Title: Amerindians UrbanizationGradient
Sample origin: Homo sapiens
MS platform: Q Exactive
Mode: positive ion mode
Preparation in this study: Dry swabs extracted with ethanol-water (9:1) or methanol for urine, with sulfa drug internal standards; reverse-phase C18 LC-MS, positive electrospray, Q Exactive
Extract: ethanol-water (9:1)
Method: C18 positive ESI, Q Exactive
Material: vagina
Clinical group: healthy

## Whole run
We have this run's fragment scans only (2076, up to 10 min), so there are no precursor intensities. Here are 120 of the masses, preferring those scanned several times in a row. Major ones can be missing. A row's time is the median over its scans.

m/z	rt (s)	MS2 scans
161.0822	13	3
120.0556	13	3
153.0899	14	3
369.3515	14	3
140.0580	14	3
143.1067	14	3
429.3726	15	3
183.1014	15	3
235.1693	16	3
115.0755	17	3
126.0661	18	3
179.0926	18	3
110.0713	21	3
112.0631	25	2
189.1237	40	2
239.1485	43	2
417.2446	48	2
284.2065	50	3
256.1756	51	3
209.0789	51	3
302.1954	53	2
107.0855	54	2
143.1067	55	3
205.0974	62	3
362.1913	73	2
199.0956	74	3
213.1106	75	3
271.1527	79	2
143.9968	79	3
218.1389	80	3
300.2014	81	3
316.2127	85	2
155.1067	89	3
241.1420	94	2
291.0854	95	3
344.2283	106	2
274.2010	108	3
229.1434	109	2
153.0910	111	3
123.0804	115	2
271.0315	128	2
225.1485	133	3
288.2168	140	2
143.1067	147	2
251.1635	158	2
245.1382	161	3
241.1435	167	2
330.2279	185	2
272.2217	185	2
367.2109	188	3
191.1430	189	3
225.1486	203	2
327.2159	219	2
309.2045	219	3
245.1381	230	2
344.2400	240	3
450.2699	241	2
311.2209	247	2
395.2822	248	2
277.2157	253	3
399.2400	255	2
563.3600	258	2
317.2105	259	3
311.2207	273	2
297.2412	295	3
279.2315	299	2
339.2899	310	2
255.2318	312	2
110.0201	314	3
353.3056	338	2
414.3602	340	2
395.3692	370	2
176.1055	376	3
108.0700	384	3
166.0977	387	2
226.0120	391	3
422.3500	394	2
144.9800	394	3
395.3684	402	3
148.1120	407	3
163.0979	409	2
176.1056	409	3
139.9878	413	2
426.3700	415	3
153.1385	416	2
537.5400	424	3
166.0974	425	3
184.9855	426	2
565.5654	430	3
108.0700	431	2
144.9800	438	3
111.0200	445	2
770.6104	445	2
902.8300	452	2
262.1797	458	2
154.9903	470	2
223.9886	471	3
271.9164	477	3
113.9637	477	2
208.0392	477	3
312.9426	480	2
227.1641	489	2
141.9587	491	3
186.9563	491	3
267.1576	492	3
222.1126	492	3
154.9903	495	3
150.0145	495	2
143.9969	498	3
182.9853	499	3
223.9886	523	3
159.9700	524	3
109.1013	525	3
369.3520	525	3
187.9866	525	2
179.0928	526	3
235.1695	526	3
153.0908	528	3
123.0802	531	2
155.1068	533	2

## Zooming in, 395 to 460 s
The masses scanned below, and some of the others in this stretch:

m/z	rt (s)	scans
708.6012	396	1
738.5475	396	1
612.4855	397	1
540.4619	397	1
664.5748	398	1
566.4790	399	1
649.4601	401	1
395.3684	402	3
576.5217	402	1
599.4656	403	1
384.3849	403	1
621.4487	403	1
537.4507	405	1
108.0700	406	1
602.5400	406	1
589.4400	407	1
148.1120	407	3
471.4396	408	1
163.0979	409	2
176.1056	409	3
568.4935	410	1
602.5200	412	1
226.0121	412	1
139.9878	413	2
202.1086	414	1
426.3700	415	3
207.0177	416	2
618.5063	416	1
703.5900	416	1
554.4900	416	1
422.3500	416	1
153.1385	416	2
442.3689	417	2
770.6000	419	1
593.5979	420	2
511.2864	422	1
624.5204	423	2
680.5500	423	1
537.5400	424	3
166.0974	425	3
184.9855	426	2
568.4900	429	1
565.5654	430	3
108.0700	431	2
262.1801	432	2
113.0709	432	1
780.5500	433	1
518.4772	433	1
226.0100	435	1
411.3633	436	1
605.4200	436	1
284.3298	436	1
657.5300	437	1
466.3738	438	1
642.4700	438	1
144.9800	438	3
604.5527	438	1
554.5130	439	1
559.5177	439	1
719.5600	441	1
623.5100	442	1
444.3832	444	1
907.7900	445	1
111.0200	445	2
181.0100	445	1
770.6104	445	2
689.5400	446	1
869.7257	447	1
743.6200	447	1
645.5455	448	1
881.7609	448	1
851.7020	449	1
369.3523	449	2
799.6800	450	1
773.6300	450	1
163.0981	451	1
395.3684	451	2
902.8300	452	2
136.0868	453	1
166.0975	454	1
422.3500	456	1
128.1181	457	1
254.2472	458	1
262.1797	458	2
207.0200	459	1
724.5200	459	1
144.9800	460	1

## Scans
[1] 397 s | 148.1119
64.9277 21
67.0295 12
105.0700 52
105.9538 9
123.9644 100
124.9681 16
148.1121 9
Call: Composition C10H14N+; not identified further. This scan alone may not settle the call. Much of the strong signal is not assigned to this ion.

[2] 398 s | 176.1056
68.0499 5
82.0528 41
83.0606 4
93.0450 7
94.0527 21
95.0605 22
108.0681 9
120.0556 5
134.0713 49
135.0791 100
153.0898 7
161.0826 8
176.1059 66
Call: Best ion formula, uncertain: C9H15NNaO+. Another ion of the same compound would help confirm this. Estimated probability 0.54.
Peaks: 176.1059 = C9H15NNaO+ precursor; 135.0791 = C7H12NaO+; 68.0499 = C4H6N+

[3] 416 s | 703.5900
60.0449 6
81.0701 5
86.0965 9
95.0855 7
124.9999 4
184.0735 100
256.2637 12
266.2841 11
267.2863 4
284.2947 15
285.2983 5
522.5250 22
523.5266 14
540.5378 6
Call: Neutral losses: C6H12O6 to 523.5266. Small ions: 95.0855 C7H11+, 86.0965 C5H12N+, 81.0701 C6H9+, 60.0449 C2H6NO+.

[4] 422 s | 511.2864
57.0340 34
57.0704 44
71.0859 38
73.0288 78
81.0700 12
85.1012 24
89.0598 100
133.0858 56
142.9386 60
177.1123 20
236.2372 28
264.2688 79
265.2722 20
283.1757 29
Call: Tentative formulas, best first: C22H43N2O11+, score 0.29. Small ions: 89.0598 C4H9O2+, 85.1012 C6H13+, 81.0700 C6H9+, 73.0288 C3H5O2+, 71.0859 C5H11+, 57.0704 C4H9+, 57.0340 C3H5O+.

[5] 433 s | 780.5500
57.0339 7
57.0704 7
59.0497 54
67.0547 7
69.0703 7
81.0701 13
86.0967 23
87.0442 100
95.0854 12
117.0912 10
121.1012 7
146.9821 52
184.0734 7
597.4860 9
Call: Best ion formula, uncertain: C42H80NNaO8P+. Estimated probability 0.88.
Peaks: 146.9821 = C2H5NaO4P+; 117.0912 = C6H13O2+; 95.0854 = C7H11+; 87.0442 = C4H7O2+; 86.0967 = C5H12N+; 81.0701 = C6H9+; 69.0703 = C5H9+; 67.0547 = C5H7+; 59.0497 = C3H7O+; 57.0704 = C4H9+; 57.0339 = C3H5O+

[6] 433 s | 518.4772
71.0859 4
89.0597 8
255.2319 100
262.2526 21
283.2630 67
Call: Tentative formulas, best first: C30H64NO5+, score 0.68. The first would be C30H60O5 as [M+NH4]+. If C30H64NO5+: fragment formulas: 283.2630 C18H35O2+, 262.2526 C18H32N+, 255.2319 C16H31O2+, 71.0859 C5H11+.

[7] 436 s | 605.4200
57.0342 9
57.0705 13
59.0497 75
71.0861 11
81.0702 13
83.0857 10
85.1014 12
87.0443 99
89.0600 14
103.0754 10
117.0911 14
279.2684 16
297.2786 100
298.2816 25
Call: Tentative formulas, best first: C39H57O5+, score 0.54. The first would be C39H56O5 as [M+H]+. If C39H57O5+: assigned product ions: 297.2786 C19H37O2+, 279.2684 C19H35O+, 117.0911 C6H13O2+, 103.0754 C5H11O2+, 87.0443 C4H7O2+, 85.1014 C6H13+, 83.0857 C6H11+, 81.0702 C6H9+, 71.0861 C5H11+, 59.0497 C3H7O+, 57.0705 C4H9+, 57.0342 C3H5O+.

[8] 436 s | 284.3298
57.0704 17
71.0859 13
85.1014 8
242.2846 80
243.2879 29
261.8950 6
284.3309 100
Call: Composition C19H42N+; not identified further. Estimated probability 1.00.
Peaks: 284.3309 = C19H42N+ precursor; 242.2846 = C16H36N+; 85.1014 = C6H13+; 71.0859 = C5H11+; 57.0704 = C4H9+

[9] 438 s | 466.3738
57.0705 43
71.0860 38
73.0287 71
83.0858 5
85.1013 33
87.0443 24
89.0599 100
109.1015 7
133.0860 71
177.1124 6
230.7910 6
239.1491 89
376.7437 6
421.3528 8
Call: Ion C24H52NO7+, likely [M+NH4]+ of C24H48O7; structure open. Estimated probability 0.90.
Peaks: 421.3528 = C23H49O6+; 239.1491 = C10H23O6+; 109.1015 = C8H13+; 87.0443 = C4H7O2+; 85.1013 = C6H13+; 83.0858 = C6H11+; 73.0287 = C3H5O2+; 71.0860 = C5H11+; 57.0705 = C4H9+
Ranked candidates for C24H48O7 [M+NH4]+: 0.07 CCCCCCCCCCCCCC(=O)OCCOCCOCCOCCOCCO; 0.07 CCCCCCCCCCCCCOCCOCCOCCOCCOCCOC=O (in silico); 0.04 CCCCCCCCCCCCOCCOCCOCCOCCOCCOC(C)=O; 0.82 not listed

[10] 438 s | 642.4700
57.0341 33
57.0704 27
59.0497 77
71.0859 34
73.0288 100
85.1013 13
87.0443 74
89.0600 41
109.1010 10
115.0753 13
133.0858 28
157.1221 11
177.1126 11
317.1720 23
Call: Small ions: 109.1010 C8H13+, 89.0600 C4H9O2+, 87.0443 C4H7O2+, 85.1013 C6H13+, 73.0288 C3H5O2+, 71.0859 C5H11+, 59.0497 C3H7O+, 57.0704 C4H9+, 57.0341 C3H5O+.

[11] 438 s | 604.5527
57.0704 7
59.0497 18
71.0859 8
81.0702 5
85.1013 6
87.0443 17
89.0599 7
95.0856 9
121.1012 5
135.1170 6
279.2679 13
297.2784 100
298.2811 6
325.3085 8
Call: Tentative formulas, best first: C35H74NO6+, score 0.25. Small ions: 135.1170 C10H15+, 95.0856 C7H11+, 89.0599 C4H9O2+, 87.0443 C4H7O2+, 85.1013 C6H13+, 81.0702 C6H9+, 71.0859 C5H11+, 59.0497 C3H7O+, 57.0704 C4H9+.

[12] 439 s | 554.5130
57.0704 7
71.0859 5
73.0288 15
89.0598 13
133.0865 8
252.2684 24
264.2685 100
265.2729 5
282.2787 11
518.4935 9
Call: Ion C34H68NO4+, likely [M+H]+ of C34H67NO4; structure open. Estimated probability 0.99.
Peaks: 518.4935 = C34H64NO2+; 282.2787 = C18H36NO+; 264.2685 = C18H34N+; 252.2684 = C17H34N+; 73.0288 = C3H5O2+; 71.0859 = C5H11+; 57.0704 = C4H9+

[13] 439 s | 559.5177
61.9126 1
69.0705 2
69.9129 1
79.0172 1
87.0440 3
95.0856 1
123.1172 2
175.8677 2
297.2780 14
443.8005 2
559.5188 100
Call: Best ion formula, uncertain: C36H67N2O2+. This scan alone may not settle the call. Estimated probability 0.79.
Peaks: 559.5188 = C36H67N2O2+ precursor; 297.2780 = C19H37O2+; 123.1172 = C9H15+; 95.0856 = C7H11+; 87.0440 = C4H7O2+; 79.0172 = C5H3O+; 69.0705 = C5H9+

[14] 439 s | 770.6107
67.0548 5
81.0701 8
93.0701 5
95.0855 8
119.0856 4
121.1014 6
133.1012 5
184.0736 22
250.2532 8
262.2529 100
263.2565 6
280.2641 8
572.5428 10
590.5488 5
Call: Ion C44H84NO9+, likely [M+H]+ of C44H83NO9; structure open. Estimated probability 0.97.
Peaks: 590.5488 = C38H72NO3+; 572.5428 = C38H70NO2+; 280.2641 = C18H34NO+; 262.2529 = C18H32N+; 250.2532 = C17H32N+; 119.0856 = C9H11+; 95.0855 = C7H11+; 93.0701 = C7H9+; 81.0701 = C6H9+; 67.0548 = C5H7+

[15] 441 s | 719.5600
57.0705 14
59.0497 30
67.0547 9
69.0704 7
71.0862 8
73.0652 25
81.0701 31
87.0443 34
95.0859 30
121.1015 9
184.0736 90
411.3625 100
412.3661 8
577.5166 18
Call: Tentative formulas, best first: C47H75O5+, score 0.45. Small ions: 95.0859 C7H11+, 87.0443 C4H7O2+, 81.0701 C6H9+, 73.0652 C4H9O+, 71.0862 C5H11+, 69.0704 C5H9+, 67.0547 C5H7+, 59.0497 C3H7O+, 57.0705 C4H9+.

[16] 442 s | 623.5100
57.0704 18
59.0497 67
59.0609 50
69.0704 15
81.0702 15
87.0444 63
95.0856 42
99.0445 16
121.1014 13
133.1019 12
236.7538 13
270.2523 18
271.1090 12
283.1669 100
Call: Small ions: 99.0445 C5H7O2+, 95.0856 C7H11+, 87.0444 C4H7O2+, 81.0702 C6H9+, 69.0704 C5H9+, 59.0609 C2H7N2+, 59.0497 C3H7O+, 57.0704 C4H9+.

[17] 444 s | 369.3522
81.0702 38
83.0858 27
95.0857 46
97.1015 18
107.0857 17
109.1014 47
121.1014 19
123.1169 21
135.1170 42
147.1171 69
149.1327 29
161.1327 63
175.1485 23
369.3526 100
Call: Composition C27H45+; not identified further. Estimated probability 1.00.
Peaks: 369.3526 = C27H45+ precursor; 175.1485 = C13H19+; 161.1327 = C12H17+; 149.1327 = C11H17+; 147.1171 = C11H15+; 135.1170 = C10H15+; 123.1169 = C9H15+; 109.1014 = C8H13+; 107.0857 = C8H11+; 97.1015 = C7H13+; 95.0857 = C7H11+; 83.0858 = C6H11+; 81.0702 = C6H9+

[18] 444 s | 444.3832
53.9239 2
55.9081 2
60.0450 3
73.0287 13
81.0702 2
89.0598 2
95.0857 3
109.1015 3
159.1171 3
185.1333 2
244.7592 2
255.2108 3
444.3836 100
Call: Best ion formula, uncertain: C29H50NO2+. This scan alone may not settle the call. Estimated probability 0.66.
Peaks: 444.3836 = C29H50NO2+ precursor; 255.2108 = C19H27+; 185.1333 = C14H17+; 159.1171 = C12H15+; 109.1015 = C8H13+; 95.0857 = C7H11+; 81.0702 = C6H9+; 73.0287 = C3H5O2+; 60.0450 = C2H6NO+

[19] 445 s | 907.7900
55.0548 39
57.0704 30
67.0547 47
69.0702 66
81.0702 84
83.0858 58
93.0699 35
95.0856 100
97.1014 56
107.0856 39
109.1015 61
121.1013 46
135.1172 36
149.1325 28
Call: Small ions: 149.1325 C11H17+, 135.1172 C10H15+, 109.1015 C8H13+, 107.0856 C8H11+, 97.1014 C7H13+, 95.0856 C7H11+, 93.0699 C7H9+, 83.0858 C6H11+, 81.0702 C6H9+, 69.0702 C5H9+, 67.0547 C5H7+, 57.0704 C4H9+, 55.0548 C4H7+.

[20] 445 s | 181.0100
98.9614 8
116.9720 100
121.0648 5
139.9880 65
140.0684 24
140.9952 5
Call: Likely inorganic or metal-containing ion. Estimated probability 0.80.

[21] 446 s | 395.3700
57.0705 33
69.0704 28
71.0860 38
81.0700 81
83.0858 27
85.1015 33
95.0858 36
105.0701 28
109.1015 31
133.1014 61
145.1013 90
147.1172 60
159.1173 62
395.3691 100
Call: Ion C29H47+, likely [M+H-2H2O]+ of C29H50O2; structure open. Estimated probability 0.86.
Peaks: 395.3691 = C29H47+ precursor; 159.1173 = C12H15+; 147.1172 = C11H15+; 145.1013 = C11H13+; 109.1015 = C8H13+; 105.0701 = C8H9+; 95.0858 = C7H11+; 85.1015 = C6H13+; 83.0858 = C6H11+; 81.0700 = C6H9+; 71.0860 = C5H11+; 69.0704 = C5H9+; 57.0705 = C4H9+

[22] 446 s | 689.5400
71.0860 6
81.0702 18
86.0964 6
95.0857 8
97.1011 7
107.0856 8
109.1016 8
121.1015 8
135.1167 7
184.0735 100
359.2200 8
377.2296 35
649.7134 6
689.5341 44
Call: Small ions: 135.1167 C10H15+, 109.1016 C8H13+, 107.0856 C8H11+, 97.1011 C7H13+, 95.0857 C7H11+, 86.0964 C5H12N+, 81.0702 C6H9+, 71.0860 C5H11+.

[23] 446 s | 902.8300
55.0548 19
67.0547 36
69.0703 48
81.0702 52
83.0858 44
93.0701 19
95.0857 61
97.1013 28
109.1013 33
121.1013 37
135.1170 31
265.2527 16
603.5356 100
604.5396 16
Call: Small ions: 135.1170 C10H15+, 109.1013 C8H13+, 97.1013 C7H13+, 95.0857 C7H11+, 93.0701 C7H9+, 83.0858 C6H11+, 81.0702 C6H9+, 69.0703 C5H9+, 67.0547 C5H7+, 55.0548 C4H7+.

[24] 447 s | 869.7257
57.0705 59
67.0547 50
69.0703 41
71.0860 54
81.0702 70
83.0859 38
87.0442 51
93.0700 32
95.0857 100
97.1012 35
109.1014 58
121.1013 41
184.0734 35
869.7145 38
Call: Small ions: 109.1014 C8H13+, 97.1012 C7H13+, 95.0857 C7H11+, 93.0700 C7H9+, 87.0442 C4H7O2+, 83.0859 C6H11+, 81.0702 C6H9+, 71.0860 C5H11+, 69.0703 C5H9+, 67.0547 C5H7+, 57.0705 C4H9+.

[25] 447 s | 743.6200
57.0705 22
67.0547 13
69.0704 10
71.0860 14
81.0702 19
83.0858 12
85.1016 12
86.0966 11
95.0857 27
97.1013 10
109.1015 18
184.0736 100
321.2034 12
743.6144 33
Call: Small ions: 109.1015 C8H13+, 97.1013 C7H13+, 95.0857 C7H11+, 86.0966 C5H12N+, 85.1016 C6H13+, 83.0858 C6H11+, 81.0702 C6H9+, 71.0860 C5H11+, 69.0704 C5H9+, 67.0547 C5H7+, 57.0705 C4H9+.

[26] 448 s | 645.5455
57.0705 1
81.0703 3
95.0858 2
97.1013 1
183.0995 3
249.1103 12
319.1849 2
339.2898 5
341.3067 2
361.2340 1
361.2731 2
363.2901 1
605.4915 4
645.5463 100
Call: Best ion formula, uncertain: C41H73O5+.

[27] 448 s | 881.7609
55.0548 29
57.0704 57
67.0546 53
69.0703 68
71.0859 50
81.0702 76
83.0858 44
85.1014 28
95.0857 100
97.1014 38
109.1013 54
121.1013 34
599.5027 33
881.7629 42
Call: Ion C55H102NaO6+, likely [M+Na]+ of C55H102O6; structure open. Estimated probability 0.89. Class: Glycerolipids.
Peaks: 881.7629 = C55H102NaO6+ precursor; 109.1013 = C8H13+; 97.1014 = C7H13+; 95.0857 = C7H11+; 85.1014 = C6H13+; 83.0858 = C6H11+; 81.0702 = C6H9+; 71.0859 = C5H11+; 69.0703 = C5H9+; 67.0546 = C5H7+; 57.0704 = C4H9+; 55.0548 = C4H7+

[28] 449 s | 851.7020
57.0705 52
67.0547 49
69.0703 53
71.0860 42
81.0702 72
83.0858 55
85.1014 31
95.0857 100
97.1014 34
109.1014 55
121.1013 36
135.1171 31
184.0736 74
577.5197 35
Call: Small ions: 135.1171 C10H15+, 109.1014 C8H13+, 97.1014 C7H13+, 95.0857 C7H11+, 85.1014 C6H13+, 83.0858 C6H11+, 81.0702 C6H9+, 71.0860 C5H11+, 69.0703 C5H9+, 67.0547 C5H7+, 57.0705 C4H9+.

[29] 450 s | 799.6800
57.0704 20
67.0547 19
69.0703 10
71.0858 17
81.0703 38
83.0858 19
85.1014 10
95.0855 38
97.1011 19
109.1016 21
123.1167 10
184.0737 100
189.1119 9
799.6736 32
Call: Small ions: 123.1167 C9H15+, 109.1016 C8H13+, 97.1011 C7H13+, 95.0855 C7H11+, 85.1014 C6H13+, 83.0858 C6H11+, 81.0703 C6H9+, 71.0858 C5H11+, 69.0703 C5H9+, 67.0547 C5H7+, 57.0704 C4H9+.

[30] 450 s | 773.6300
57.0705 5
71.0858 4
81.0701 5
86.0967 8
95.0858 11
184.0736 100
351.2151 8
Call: Small ions: 95.0858 C7H11+, 86.0967 C5H12N+, 81.0701 C6H9+, 57.0705 C4H9+.

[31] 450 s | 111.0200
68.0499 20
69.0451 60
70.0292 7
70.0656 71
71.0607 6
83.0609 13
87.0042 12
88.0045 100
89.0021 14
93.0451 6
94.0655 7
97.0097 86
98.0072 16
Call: Unknown.

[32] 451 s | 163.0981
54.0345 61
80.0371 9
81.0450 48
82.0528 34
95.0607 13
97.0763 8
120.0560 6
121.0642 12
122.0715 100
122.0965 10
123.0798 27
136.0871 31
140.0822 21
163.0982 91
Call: Composition C8H11N4+; not identified further. Estimated probability 1.00.
Peaks: 163.0982 = C8H11N4+ precursor; 136.0871 = C7H10N3+; 122.0715 = C6H8N3+; 121.0642 = C6H7N3+•; 120.0560 = C6H6N3+; 97.0763 = C5H9N2+; 95.0607 = C5H7N2+; 81.0450 = C4H5N2+; 54.0345 = C3H4N+

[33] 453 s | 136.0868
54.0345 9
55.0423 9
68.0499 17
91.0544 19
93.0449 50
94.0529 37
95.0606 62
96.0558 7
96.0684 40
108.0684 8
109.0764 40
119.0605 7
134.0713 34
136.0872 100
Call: Composition C7H10N3+; not identified further. Estimated probability 1.00.
Peaks: 136.0872 = C7H10N3+ precursor; 119.0605 = C7H7N2+; 109.0764 = C6H9N2+; 108.0684 = C6H8N2+•; 95.0606 = C5H7N2+; 94.0529 = C5H6N2+•; 93.0449 = C5H5N2+; 68.0499 = C4H6N+; 54.0345 = C3H4N+

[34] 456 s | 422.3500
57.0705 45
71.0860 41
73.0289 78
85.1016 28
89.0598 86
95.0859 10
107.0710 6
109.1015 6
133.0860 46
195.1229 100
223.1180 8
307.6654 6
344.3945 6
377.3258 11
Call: Ion C22H48NO6+, likely [M+NH4]+ of C22H44O6; structure open. Estimated probability 0.93. Class: Carboxylic acids and derivatives.
Peaks: 377.3258 = C21H45O5+; 223.1180 = C9H19O6+; 195.1229 = C8H19O5+; 109.1015 = C8H13+; 107.0710 = C4H11O3+; 95.0859 = C7H11+; 85.1016 = C6H13+; 73.0289 = C3H5O2+; 71.0860 = C5H11+; 57.0705 = C4H9+
Ranked candidates for C22H44O6 [M+NH4]+: 0.20 CCCCCCCCCCCCCOCCOCCOCCOCCOC=O (in silico); 0.80 not listed

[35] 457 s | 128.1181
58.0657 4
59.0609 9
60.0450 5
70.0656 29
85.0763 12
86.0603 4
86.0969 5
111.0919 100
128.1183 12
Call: Composition C6H14N3+; not identified further. Estimated probability 1.00.
Peaks: 128.1183 = C6H14N3+ precursor; 111.0919 = C6H11N2+; 86.0969 = C5H12N+; 85.0763 = C4H9N2+; 70.0656 = C4H8N+; 59.0609 = C2H7N2+; 58.0657 = C3H8N+
Ranked candidates for C6H13N3 [M+H]+: 0.10 2-(2-methyl-4,5-dihydroimidazol-1-yl)ethanamine, CC1=NCCN1CCN; 0.90 not listed

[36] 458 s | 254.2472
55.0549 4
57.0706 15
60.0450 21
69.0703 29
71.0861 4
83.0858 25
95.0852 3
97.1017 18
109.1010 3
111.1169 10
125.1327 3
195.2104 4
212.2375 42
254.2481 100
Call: Composition C16H32NO+; not identified further. Estimated probability 1.00.
Peaks: 254.2481 = C16H32NO+ precursor; 212.2375 = C14H30N+; 195.2104 = C14H27+; 125.1327 = C9H17+; 111.1169 = C8H15+; 109.1010 = C8H13+; 97.1017 = C7H13+; 95.0852 = C7H11+; 83.0858 = C6H11+; 71.0861 = C5H11+; 69.0703 = C5H9+; 60.0450 = C2H6NO+; 57.0706 = C4H9+; 55.0549 = C4H7+

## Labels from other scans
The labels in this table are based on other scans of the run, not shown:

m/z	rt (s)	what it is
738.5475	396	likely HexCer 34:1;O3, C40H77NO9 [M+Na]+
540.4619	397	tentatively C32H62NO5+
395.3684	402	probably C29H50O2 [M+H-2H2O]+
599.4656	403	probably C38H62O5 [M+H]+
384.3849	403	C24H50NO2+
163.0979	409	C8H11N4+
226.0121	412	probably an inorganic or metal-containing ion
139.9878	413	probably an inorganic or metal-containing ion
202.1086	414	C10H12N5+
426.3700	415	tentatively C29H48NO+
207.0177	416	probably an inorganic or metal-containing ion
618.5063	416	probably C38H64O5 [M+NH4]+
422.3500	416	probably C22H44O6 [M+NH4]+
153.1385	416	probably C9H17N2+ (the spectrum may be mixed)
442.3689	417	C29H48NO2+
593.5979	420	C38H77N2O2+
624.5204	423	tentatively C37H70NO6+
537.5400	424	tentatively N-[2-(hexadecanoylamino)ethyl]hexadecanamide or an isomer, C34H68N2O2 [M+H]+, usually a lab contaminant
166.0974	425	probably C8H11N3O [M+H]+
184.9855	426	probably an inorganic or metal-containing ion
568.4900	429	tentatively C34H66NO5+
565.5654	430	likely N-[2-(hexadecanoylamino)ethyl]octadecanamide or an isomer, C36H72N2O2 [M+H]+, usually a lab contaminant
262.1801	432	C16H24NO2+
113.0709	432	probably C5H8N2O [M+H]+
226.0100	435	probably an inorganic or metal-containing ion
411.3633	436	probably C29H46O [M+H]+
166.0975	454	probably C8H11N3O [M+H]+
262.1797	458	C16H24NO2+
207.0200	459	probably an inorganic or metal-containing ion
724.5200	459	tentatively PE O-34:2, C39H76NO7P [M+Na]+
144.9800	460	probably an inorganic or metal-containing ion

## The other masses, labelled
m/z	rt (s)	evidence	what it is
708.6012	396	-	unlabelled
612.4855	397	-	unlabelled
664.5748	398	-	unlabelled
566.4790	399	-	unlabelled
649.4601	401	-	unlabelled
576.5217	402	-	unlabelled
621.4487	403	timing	probably [M+Na]+ of the molecule that gives 599.4656 (C38H62O5)
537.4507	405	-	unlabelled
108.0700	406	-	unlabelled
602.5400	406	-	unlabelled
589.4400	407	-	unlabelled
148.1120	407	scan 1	probably C10H14N+ (the spectrum may be mixed)
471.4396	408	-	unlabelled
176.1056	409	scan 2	tentatively C9H15NNaO+
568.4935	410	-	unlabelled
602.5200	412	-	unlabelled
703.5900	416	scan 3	unlabelled
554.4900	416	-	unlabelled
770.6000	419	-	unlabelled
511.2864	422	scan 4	unlabelled
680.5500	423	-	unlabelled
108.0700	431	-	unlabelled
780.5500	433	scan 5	tentatively C42H80NNaO8P+
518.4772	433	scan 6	unlabelled
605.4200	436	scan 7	unlabelled
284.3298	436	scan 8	C19H42N+
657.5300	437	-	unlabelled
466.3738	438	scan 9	probably C24H48O7 [M+NH4]+
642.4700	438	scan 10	unlabelled
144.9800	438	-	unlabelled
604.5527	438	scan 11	unlabelled
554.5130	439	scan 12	probably C34H67NO4 [M+H]+
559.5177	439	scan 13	tentatively C36H67N2O2+
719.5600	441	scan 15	unlabelled
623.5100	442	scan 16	unlabelled
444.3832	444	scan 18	tentatively C29H50NO2+
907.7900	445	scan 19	unlabelled
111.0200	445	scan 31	unlabelled
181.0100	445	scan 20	probably an inorganic or metal-containing ion
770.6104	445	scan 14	probably C44H83NO9 [M+H]+
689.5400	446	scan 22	unlabelled
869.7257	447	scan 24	unlabelled
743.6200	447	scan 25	unlabelled
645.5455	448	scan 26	tentatively C41H73O5+
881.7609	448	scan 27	probably C55H102O6 [M+Na]+
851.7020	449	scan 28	unlabelled
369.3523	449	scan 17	C27H45+
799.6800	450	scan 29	unlabelled
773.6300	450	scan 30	unlabelled
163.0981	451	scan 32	C8H11N4+
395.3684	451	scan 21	probably C29H50O2 [M+H-2H2O]+
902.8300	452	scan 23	unlabelled
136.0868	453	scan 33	C7H10N3+
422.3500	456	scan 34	probably C22H44O6 [M+NH4]+
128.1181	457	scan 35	C6H14N3+
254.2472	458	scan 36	C16H32NO+

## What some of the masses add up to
- At 403 s, 2 masses probably come from one molecule, C38H62O5: 599.4656 [M+H]+ and 621.4487 [M+Na]+.